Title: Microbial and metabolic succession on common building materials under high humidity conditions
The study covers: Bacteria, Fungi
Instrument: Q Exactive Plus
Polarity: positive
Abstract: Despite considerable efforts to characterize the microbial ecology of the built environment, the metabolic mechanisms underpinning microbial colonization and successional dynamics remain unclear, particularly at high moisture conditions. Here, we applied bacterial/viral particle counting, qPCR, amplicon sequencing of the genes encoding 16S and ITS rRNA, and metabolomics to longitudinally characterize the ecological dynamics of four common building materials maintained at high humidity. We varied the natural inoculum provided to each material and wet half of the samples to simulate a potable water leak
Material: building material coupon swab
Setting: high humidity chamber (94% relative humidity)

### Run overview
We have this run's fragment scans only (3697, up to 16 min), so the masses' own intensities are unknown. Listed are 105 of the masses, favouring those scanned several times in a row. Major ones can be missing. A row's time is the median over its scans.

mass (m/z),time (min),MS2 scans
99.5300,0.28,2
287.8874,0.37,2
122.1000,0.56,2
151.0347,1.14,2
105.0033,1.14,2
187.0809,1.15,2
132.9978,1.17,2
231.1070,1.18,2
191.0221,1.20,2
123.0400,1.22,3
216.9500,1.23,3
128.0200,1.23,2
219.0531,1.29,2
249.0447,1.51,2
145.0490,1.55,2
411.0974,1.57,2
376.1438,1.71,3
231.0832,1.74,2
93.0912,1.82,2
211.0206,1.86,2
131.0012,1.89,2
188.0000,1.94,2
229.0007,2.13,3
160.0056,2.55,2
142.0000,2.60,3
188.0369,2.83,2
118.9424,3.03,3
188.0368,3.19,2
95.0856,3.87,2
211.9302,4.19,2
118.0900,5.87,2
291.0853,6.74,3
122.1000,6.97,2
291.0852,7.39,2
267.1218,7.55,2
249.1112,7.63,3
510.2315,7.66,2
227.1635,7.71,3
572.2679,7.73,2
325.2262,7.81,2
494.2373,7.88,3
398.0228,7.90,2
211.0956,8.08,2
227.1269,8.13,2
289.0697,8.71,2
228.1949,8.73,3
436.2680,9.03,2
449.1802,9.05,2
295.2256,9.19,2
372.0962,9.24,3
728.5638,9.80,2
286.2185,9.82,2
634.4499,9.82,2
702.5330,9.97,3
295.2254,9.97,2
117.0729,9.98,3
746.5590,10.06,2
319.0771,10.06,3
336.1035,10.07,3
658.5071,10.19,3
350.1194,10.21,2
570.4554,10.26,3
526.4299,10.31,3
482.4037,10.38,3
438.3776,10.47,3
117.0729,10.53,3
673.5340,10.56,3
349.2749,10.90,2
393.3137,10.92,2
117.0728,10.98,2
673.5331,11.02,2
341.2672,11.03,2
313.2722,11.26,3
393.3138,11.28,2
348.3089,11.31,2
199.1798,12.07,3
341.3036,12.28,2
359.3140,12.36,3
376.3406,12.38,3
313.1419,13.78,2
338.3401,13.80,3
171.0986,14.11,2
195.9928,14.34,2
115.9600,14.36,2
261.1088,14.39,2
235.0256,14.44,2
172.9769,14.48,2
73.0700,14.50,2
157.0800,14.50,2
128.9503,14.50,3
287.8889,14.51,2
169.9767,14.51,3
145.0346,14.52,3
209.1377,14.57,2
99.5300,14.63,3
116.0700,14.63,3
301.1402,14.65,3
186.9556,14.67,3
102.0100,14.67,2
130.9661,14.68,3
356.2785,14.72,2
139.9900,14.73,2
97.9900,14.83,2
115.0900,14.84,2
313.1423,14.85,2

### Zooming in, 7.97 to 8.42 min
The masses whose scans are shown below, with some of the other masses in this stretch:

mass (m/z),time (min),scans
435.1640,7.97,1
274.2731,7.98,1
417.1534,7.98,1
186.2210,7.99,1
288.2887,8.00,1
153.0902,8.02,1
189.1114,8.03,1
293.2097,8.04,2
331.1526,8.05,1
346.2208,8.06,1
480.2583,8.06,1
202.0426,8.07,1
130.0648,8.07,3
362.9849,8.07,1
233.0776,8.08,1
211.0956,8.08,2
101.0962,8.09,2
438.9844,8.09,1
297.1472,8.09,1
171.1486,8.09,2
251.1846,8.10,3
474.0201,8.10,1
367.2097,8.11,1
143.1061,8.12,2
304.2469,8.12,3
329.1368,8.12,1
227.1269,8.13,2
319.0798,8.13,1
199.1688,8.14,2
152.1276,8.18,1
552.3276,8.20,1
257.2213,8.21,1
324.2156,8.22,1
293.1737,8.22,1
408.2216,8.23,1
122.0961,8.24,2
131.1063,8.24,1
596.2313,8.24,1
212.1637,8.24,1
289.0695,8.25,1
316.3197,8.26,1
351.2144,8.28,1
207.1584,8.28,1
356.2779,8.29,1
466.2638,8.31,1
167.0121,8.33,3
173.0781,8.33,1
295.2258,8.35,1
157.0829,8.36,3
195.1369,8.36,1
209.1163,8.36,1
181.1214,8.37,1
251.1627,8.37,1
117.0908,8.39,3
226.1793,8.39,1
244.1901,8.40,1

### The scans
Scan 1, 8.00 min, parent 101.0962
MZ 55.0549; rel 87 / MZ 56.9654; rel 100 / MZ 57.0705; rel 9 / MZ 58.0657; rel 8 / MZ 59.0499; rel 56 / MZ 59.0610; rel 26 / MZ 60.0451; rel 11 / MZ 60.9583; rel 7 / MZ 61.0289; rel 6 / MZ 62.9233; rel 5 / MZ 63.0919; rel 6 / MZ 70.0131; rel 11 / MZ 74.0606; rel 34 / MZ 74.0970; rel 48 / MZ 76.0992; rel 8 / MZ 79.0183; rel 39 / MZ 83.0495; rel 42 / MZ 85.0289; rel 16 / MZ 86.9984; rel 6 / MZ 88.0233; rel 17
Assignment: Ion formula probably C6H13O+. A better scan would help confirm this. Some main peaks are unassigned, so the spectrum may be mixed.

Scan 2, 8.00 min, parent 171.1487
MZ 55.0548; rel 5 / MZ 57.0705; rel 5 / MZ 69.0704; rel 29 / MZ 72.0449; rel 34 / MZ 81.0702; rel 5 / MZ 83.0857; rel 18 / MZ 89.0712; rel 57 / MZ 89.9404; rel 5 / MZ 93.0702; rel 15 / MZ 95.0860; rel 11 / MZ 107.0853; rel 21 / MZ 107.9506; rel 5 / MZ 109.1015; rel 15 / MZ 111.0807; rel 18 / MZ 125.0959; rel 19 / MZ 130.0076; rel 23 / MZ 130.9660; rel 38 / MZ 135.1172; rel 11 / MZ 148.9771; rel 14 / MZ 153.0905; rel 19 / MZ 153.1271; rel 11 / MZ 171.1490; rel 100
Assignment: Tentatively 3-Cyclohexyl-1,1-dimethylurea, CN(C)C(=O)NC1CCCCC1 or a related isomer (C9H18N2O, [M+H]+).
Candidates for C9H18N2O [M+H]+, with the chance of each: 3-Cyclohexyl-1,1-dimethylurea, CN(C)C(=O)NC1CCCCC1 40%; none of these 60%
Annotated peaks: 171.1490: C9H19N2O+ precursor; 125.0959: C8H13O+ (CH6N2 lost); 111.0807: C7H11O+ (C2H8N2 lost); 109.1015: C8H13+ (CH6N2O lost); 107.0853: C8H11+; 95.0860: C7H11+ (C2H8N2O lost); 93.0702: C7H9+; 89.0712: C3H9N2O+ (C6H10 lost); 83.0857: C6H11+ (C3H8N2O lost); 81.0702: C6H9+ (C3H10N2O lost); 72.0449: C3H6NO+ (C6H13N lost); 69.0704: C5H9+; 57.0705: C4H9+; 55.0548: C4H7+

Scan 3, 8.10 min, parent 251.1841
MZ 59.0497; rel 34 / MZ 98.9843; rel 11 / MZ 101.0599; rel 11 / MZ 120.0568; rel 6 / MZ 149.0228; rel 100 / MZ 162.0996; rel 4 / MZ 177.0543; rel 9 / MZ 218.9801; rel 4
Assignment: Ion formula probably C12H27O5+. This spectrum alone may not be enough to confirm it. Some main peaks are unassigned, so the spectrum may be mixed.

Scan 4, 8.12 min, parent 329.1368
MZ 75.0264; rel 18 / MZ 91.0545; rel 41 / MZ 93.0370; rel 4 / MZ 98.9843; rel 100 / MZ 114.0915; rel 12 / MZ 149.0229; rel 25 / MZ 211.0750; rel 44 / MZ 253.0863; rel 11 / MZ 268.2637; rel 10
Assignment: C19H21O5+; most likely C19H20O5 as [M+H]+. No structure assigned. Some main peaks are unassigned, so the spectrum may be mixed.

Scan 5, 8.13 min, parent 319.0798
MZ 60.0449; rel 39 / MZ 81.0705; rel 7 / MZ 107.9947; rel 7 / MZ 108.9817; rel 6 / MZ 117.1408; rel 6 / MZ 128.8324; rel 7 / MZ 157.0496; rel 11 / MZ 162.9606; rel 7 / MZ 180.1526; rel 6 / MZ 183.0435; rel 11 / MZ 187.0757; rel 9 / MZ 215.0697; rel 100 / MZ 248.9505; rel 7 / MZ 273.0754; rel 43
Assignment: C16H15O7+; most likely C16H14O7 as [M+H]+. No structure assigned.
Annotated peaks: 273.0754: C15H13O5+ (CH2O2 lost); 215.0697: C13H11O3+; 187.0757: C12H11O2+; 183.0435: C12H7O2+; 157.0496: C7H9O4+; 81.0705: C6H9+

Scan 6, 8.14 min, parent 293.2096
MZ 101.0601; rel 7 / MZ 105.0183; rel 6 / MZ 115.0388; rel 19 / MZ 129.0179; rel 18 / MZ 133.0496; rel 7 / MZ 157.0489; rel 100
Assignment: Ion formula probably C18H29O3+. This ion alone may not settle the call. Some main peaks are unassigned, so the spectrum may be mixed.

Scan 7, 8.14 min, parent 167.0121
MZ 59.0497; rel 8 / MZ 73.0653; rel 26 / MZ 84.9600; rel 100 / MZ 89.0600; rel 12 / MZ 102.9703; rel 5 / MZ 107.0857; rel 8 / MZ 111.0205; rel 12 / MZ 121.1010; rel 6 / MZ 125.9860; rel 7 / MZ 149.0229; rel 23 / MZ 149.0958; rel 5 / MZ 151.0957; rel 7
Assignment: Reads as inorganic or metal-containing ion. A better scan would help confirm this.

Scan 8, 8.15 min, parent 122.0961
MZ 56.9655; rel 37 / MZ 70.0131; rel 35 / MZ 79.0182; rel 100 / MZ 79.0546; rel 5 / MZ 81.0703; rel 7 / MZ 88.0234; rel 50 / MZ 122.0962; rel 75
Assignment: Ion formula C8H12N+; adduct and structure open. A better scan would help confirm this. Some main peaks are unassigned, so the spectrum may be mixed.

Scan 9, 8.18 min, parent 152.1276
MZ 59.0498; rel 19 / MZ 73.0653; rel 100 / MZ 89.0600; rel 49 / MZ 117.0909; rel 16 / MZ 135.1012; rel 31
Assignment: Tentatively 2-(2-Ethoxyethoxy)ethanol, CCOCCOCCO or a related isomer (C6H14O3, [M+NH4]+). Likely class: Organooxygen compounds.
Candidates for C6H14O3 [M+NH4]+, with the chance of each: 2-(2-Ethoxyethoxy)ethanol, CCOCCOCCO 50%; none of these 50%
Annotated peaks: 135.1012: C6H15O3+ (NH3 lost); 117.0909: C6H13O2+ (H2O + NH3 lost); 89.0600: C4H9O2+; 73.0653: C4H9O+; 59.0498: C3H7O+

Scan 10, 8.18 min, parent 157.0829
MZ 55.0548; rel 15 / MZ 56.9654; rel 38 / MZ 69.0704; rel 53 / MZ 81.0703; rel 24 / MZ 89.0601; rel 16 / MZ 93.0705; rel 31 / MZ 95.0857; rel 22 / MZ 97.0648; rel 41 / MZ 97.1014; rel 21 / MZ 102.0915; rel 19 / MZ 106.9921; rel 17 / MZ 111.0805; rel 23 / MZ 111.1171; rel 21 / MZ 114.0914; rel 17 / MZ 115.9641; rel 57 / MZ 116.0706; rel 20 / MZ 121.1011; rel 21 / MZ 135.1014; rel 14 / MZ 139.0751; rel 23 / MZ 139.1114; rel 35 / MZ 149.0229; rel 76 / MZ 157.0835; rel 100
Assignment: Ion formula probably C6H14NaO3+. A better scan would help confirm this. Some main peaks are unassigned, so the spectrum may be mixed.

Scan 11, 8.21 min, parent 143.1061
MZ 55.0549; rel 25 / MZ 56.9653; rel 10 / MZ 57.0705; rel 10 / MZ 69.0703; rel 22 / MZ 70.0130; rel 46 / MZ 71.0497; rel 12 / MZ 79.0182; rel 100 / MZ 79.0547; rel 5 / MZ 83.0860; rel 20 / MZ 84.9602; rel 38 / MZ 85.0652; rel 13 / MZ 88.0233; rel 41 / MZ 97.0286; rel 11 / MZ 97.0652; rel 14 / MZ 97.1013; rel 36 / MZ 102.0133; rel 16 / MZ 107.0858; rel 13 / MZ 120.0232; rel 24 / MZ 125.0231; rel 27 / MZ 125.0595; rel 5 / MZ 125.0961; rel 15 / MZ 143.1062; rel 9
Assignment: C8H15O2+; most likely C8H14O2 as [M+H]+. No structure assigned. Some main peaks are unassigned, so the spectrum may be mixed.

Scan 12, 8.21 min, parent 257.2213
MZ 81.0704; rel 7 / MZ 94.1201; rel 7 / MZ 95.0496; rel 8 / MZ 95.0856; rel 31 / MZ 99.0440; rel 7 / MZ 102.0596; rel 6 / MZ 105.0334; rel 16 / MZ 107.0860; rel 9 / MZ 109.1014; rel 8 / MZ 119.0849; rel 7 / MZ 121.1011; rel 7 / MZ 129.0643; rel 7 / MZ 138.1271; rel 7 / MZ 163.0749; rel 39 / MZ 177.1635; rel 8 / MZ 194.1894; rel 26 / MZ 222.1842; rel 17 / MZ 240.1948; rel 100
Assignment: C14H29N2O2+; most likely C14H25NO2 as [M+NH4]+. No structure assigned.
Annotated peaks: 240.1948: C14H26NO2+ (NH3 lost); 222.1842: C14H24NO+ (H2O + NH3 lost); 194.1894: C13H24N+ (CH5NO2 lost); 177.1635: C13H21+; 138.1271: C9H16N+; 121.1011: C9H13+; 119.0849: C9H11+; 109.1014: C8H13+; 107.0860: C8H11+; 105.0334: C7H5O+; 99.0440: C5H7O2+; 95.0856: C7H11+; 95.0496: C6H7O+; 81.0704: C6H9+

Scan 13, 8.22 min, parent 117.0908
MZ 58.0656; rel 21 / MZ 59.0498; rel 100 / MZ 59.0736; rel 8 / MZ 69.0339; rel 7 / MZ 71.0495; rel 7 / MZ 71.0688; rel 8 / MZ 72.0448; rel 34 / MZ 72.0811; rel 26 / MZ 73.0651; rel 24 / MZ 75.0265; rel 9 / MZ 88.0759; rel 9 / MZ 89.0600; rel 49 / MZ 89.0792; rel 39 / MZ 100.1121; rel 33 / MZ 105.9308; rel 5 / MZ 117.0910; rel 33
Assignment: Ion formula probably C6H13O2+. May be an in-source fragment.
Annotated peaks: 117.0910: C6H13O2+ precursor; 89.0600: C4H9O2+ (C2H4 lost); 73.0651: C4H9O+ (C2H4O lost); 71.0495: C4H7O+ (C2H6O lost); 69.0339: C4H5O+; 59.0498: C3H7O+ (C3H6O lost)

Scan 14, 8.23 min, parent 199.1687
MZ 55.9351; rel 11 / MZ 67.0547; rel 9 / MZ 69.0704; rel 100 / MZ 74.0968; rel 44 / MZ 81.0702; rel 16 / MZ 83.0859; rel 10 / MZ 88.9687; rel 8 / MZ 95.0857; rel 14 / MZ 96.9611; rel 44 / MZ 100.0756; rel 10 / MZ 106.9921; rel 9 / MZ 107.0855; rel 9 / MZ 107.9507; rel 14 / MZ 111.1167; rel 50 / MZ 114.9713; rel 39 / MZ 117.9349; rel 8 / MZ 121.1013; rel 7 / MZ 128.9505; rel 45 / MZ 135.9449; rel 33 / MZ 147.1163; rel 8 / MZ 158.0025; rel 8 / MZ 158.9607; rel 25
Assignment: Ion formula C12H23O2+; adduct and structure open. Some main peaks are unassigned, so the spectrum may be mixed.

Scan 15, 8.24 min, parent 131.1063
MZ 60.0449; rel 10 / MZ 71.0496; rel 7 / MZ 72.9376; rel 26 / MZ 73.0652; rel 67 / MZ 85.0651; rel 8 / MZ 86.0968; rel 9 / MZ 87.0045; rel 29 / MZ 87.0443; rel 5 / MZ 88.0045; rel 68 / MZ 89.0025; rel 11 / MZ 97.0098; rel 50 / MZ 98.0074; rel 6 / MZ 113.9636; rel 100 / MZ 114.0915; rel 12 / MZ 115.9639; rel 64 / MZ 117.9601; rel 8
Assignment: C7H15O2+; most likely C7H14O2 as [M+H]+. No structure assigned. Some main peaks are unassigned, so the spectrum may be mixed.

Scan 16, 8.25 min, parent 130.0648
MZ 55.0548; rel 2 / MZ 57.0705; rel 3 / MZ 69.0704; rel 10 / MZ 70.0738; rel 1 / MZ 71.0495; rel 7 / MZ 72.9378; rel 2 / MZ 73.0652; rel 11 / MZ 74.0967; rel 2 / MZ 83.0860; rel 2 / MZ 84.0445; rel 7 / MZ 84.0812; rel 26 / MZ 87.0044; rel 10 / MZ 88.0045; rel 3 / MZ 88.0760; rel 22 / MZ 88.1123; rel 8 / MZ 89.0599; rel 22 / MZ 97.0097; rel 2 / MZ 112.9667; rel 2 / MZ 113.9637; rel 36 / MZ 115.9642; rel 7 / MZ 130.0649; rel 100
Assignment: Ion formula probably C9H8N+. This spectrum alone may not be enough to confirm it.

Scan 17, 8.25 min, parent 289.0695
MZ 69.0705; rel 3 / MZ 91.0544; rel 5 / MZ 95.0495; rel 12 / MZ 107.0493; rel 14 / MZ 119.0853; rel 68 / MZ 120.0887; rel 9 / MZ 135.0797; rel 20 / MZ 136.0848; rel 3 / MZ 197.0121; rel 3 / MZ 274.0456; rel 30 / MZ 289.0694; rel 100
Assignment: C15H13O6+; most likely C15H12O6 as [M+H]+. No structure assigned.

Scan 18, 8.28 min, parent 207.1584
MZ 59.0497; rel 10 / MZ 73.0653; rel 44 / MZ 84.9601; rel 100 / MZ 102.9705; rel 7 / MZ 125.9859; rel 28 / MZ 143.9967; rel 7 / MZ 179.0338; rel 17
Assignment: C10H23O4+; most likely C10H22O4 as [M+H]+. No structure assigned. Some main peaks are unassigned, so the spectrum may be mixed.

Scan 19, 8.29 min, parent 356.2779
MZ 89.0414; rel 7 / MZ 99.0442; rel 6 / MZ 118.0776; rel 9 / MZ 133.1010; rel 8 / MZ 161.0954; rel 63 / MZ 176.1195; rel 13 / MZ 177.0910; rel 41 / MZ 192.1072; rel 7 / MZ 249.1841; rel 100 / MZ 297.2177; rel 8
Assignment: Ion formula probably C20H38NO4+.
Annotated peaks: 177.0910: C11H13O2+; 176.1195: C12H16O+•; 161.0954: C11H13O+; 133.1010: C10H13+; 99.0442: C5H7O2+

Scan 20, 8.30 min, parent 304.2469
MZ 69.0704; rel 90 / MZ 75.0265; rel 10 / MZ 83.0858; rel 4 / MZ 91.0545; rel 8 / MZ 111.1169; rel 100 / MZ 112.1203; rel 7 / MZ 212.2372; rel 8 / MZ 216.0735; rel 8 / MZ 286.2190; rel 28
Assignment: Likely 2,2,4-Trimethyl-1,3-pentadienol diisobutyrate, CC(C)C(=O)OCC(C)(C)C(OC(=O)C(C)C)C(C)C (C16H30O4, [M+NH4]+). Likely class: Carboxylic acids and derivatives.
Candidates for C16H30O4 [M+NH4]+, with the chance of each: 2,2,4-Trimethyl-1,3-pentadienol diisobutyrate, CC(C)C(=O)OCC(C)(C)C(OC(=O)C(C)C)C(C)C 86%; none of these 14%
Annotated peaks: 212.2372: C14H30N+ (C2H4O4 lost); 111.1169: C8H15+; 91.0545: C7H7+; 83.0858: C6H11+; 69.0704: C5H9+

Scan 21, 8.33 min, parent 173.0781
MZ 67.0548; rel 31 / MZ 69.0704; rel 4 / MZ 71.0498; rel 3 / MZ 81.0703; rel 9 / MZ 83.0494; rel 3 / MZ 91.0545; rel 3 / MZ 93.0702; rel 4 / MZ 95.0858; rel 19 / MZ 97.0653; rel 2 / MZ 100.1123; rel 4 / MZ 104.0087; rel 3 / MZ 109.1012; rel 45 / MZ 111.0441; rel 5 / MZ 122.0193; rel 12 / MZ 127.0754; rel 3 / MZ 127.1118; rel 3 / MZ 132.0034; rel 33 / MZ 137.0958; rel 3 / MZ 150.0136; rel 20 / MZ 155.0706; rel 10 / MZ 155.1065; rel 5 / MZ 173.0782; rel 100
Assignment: Ion formula probably C6H14NaO4+. A better scan would help confirm this.

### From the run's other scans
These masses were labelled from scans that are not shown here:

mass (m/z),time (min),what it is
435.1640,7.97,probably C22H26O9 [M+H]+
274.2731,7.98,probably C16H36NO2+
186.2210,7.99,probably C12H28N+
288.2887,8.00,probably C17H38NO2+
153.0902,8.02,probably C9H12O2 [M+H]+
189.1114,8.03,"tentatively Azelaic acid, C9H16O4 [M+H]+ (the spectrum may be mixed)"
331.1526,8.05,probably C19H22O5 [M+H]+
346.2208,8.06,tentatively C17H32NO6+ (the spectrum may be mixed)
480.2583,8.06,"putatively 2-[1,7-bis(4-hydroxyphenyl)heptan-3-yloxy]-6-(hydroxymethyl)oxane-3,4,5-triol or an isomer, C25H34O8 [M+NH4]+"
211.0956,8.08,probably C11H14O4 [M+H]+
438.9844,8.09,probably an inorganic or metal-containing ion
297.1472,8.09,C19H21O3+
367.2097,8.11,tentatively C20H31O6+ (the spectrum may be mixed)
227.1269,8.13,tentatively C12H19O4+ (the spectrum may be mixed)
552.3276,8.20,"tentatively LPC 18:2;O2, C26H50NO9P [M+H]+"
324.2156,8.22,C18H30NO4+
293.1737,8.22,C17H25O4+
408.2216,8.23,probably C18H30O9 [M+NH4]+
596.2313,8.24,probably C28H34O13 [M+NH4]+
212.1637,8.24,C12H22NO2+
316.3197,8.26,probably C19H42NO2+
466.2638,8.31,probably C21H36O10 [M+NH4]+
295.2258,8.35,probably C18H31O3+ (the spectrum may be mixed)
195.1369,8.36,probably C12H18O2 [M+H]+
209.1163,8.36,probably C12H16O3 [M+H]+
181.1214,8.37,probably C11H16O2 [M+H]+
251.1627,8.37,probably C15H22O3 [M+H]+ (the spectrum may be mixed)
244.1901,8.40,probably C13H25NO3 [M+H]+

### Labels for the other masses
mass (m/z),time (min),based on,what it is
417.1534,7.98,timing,probably [M+H-H2O]+ of the molecule that gives 435.1640 (C22H26O9)
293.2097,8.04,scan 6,tentatively C18H29O3+ (the spectrum may be mixed)
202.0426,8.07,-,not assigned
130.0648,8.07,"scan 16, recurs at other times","tentatively C9H8N+ (perhaps background, or a peak's tail)"
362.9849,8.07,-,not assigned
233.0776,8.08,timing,probably [M+Na]+ of the molecule that gives 211.0956 (C11H14O4)
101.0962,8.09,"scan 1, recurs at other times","tentatively C6H13O+ (the spectrum may be mixed) (perhaps background, or a peak's tail)"
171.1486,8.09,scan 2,"tentatively 3-Cyclohexyl-1,1-dimethylurea or an isomer, C9H18N2O [M+H]+"
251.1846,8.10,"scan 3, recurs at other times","tentatively C12H27O5+ (the spectrum may be mixed) (perhaps background, or a peak's tail)"
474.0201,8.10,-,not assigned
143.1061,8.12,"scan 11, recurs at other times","probably C8H14O2 [M+H]+ (the spectrum may be mixed) (perhaps background, or a peak's tail)"
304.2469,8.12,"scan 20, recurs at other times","likely 2,2,4-Trimethyl-1,3-pentadienol diisobutyrate, C16H30O4 [M+NH4]+, usually a lab contaminant (perhaps background, or a peak's tail)"
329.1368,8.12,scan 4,probably C19H20O5 [M+H]+ (the spectrum may be mixed)
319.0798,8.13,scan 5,probably C16H14O7 [M+H]+
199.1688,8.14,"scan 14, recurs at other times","probably C12H23O2+ (the spectrum may be mixed) (perhaps background, or a peak's tail)"
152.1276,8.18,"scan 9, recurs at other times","tentatively 2-(2-Ethoxyethoxy)ethanol or an isomer, C6H14O3 [M+NH4]+, usually a lab contaminant (perhaps background, or a peak's tail)"
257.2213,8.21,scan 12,probably C14H25NO2 [M+NH4]+
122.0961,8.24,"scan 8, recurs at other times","probably C8H12N+ (the spectrum may be mixed) (perhaps background, or a peak's tail)"
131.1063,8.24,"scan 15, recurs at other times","probably C7H14O2 [M+H]+ (the spectrum may be mixed) (perhaps background, or a peak's tail)"
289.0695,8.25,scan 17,probably C15H12O6 [M+H]+
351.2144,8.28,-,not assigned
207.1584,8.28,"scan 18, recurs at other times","probably C10H22O4 [M+H]+ (the spectrum may be mixed) (perhaps background, or a peak's tail)"
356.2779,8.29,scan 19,tentatively C20H38NO4+
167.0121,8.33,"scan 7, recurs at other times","probably an inorganic or metal-containing ion (perhaps background, or a peak's tail)"
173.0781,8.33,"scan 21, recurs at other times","tentatively C6H14NaO4+ (perhaps background, or a peak's tail)"
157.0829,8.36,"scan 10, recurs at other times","tentatively C6H14NaO3+ (the spectrum may be mixed) (perhaps background, or a peak's tail)"
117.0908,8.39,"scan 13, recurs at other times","tentatively C6H13O2+ (perhaps background, or a peak's tail)"
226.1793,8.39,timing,probably [M+H-H2O]+ of the molecule that gives 244.1901 (C13H25NO3)

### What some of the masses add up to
- At 7.97 min, 2 masses probably come from one molecule, C22H26O9: 435.1640 [M+H]+ and 417.1534 [M+H-H2O]+.
- At 8.08 min, 2 masses probably come from one molecule, C11H14O4: 211.0956 [M+H]+ and 233.0776 [M+Na]+.
- At 8.40 min, 2 masses probably come from one molecule, C13H25NO3: 244.1901 [M+H]+ and 226.1793 [M+H-H2O]+.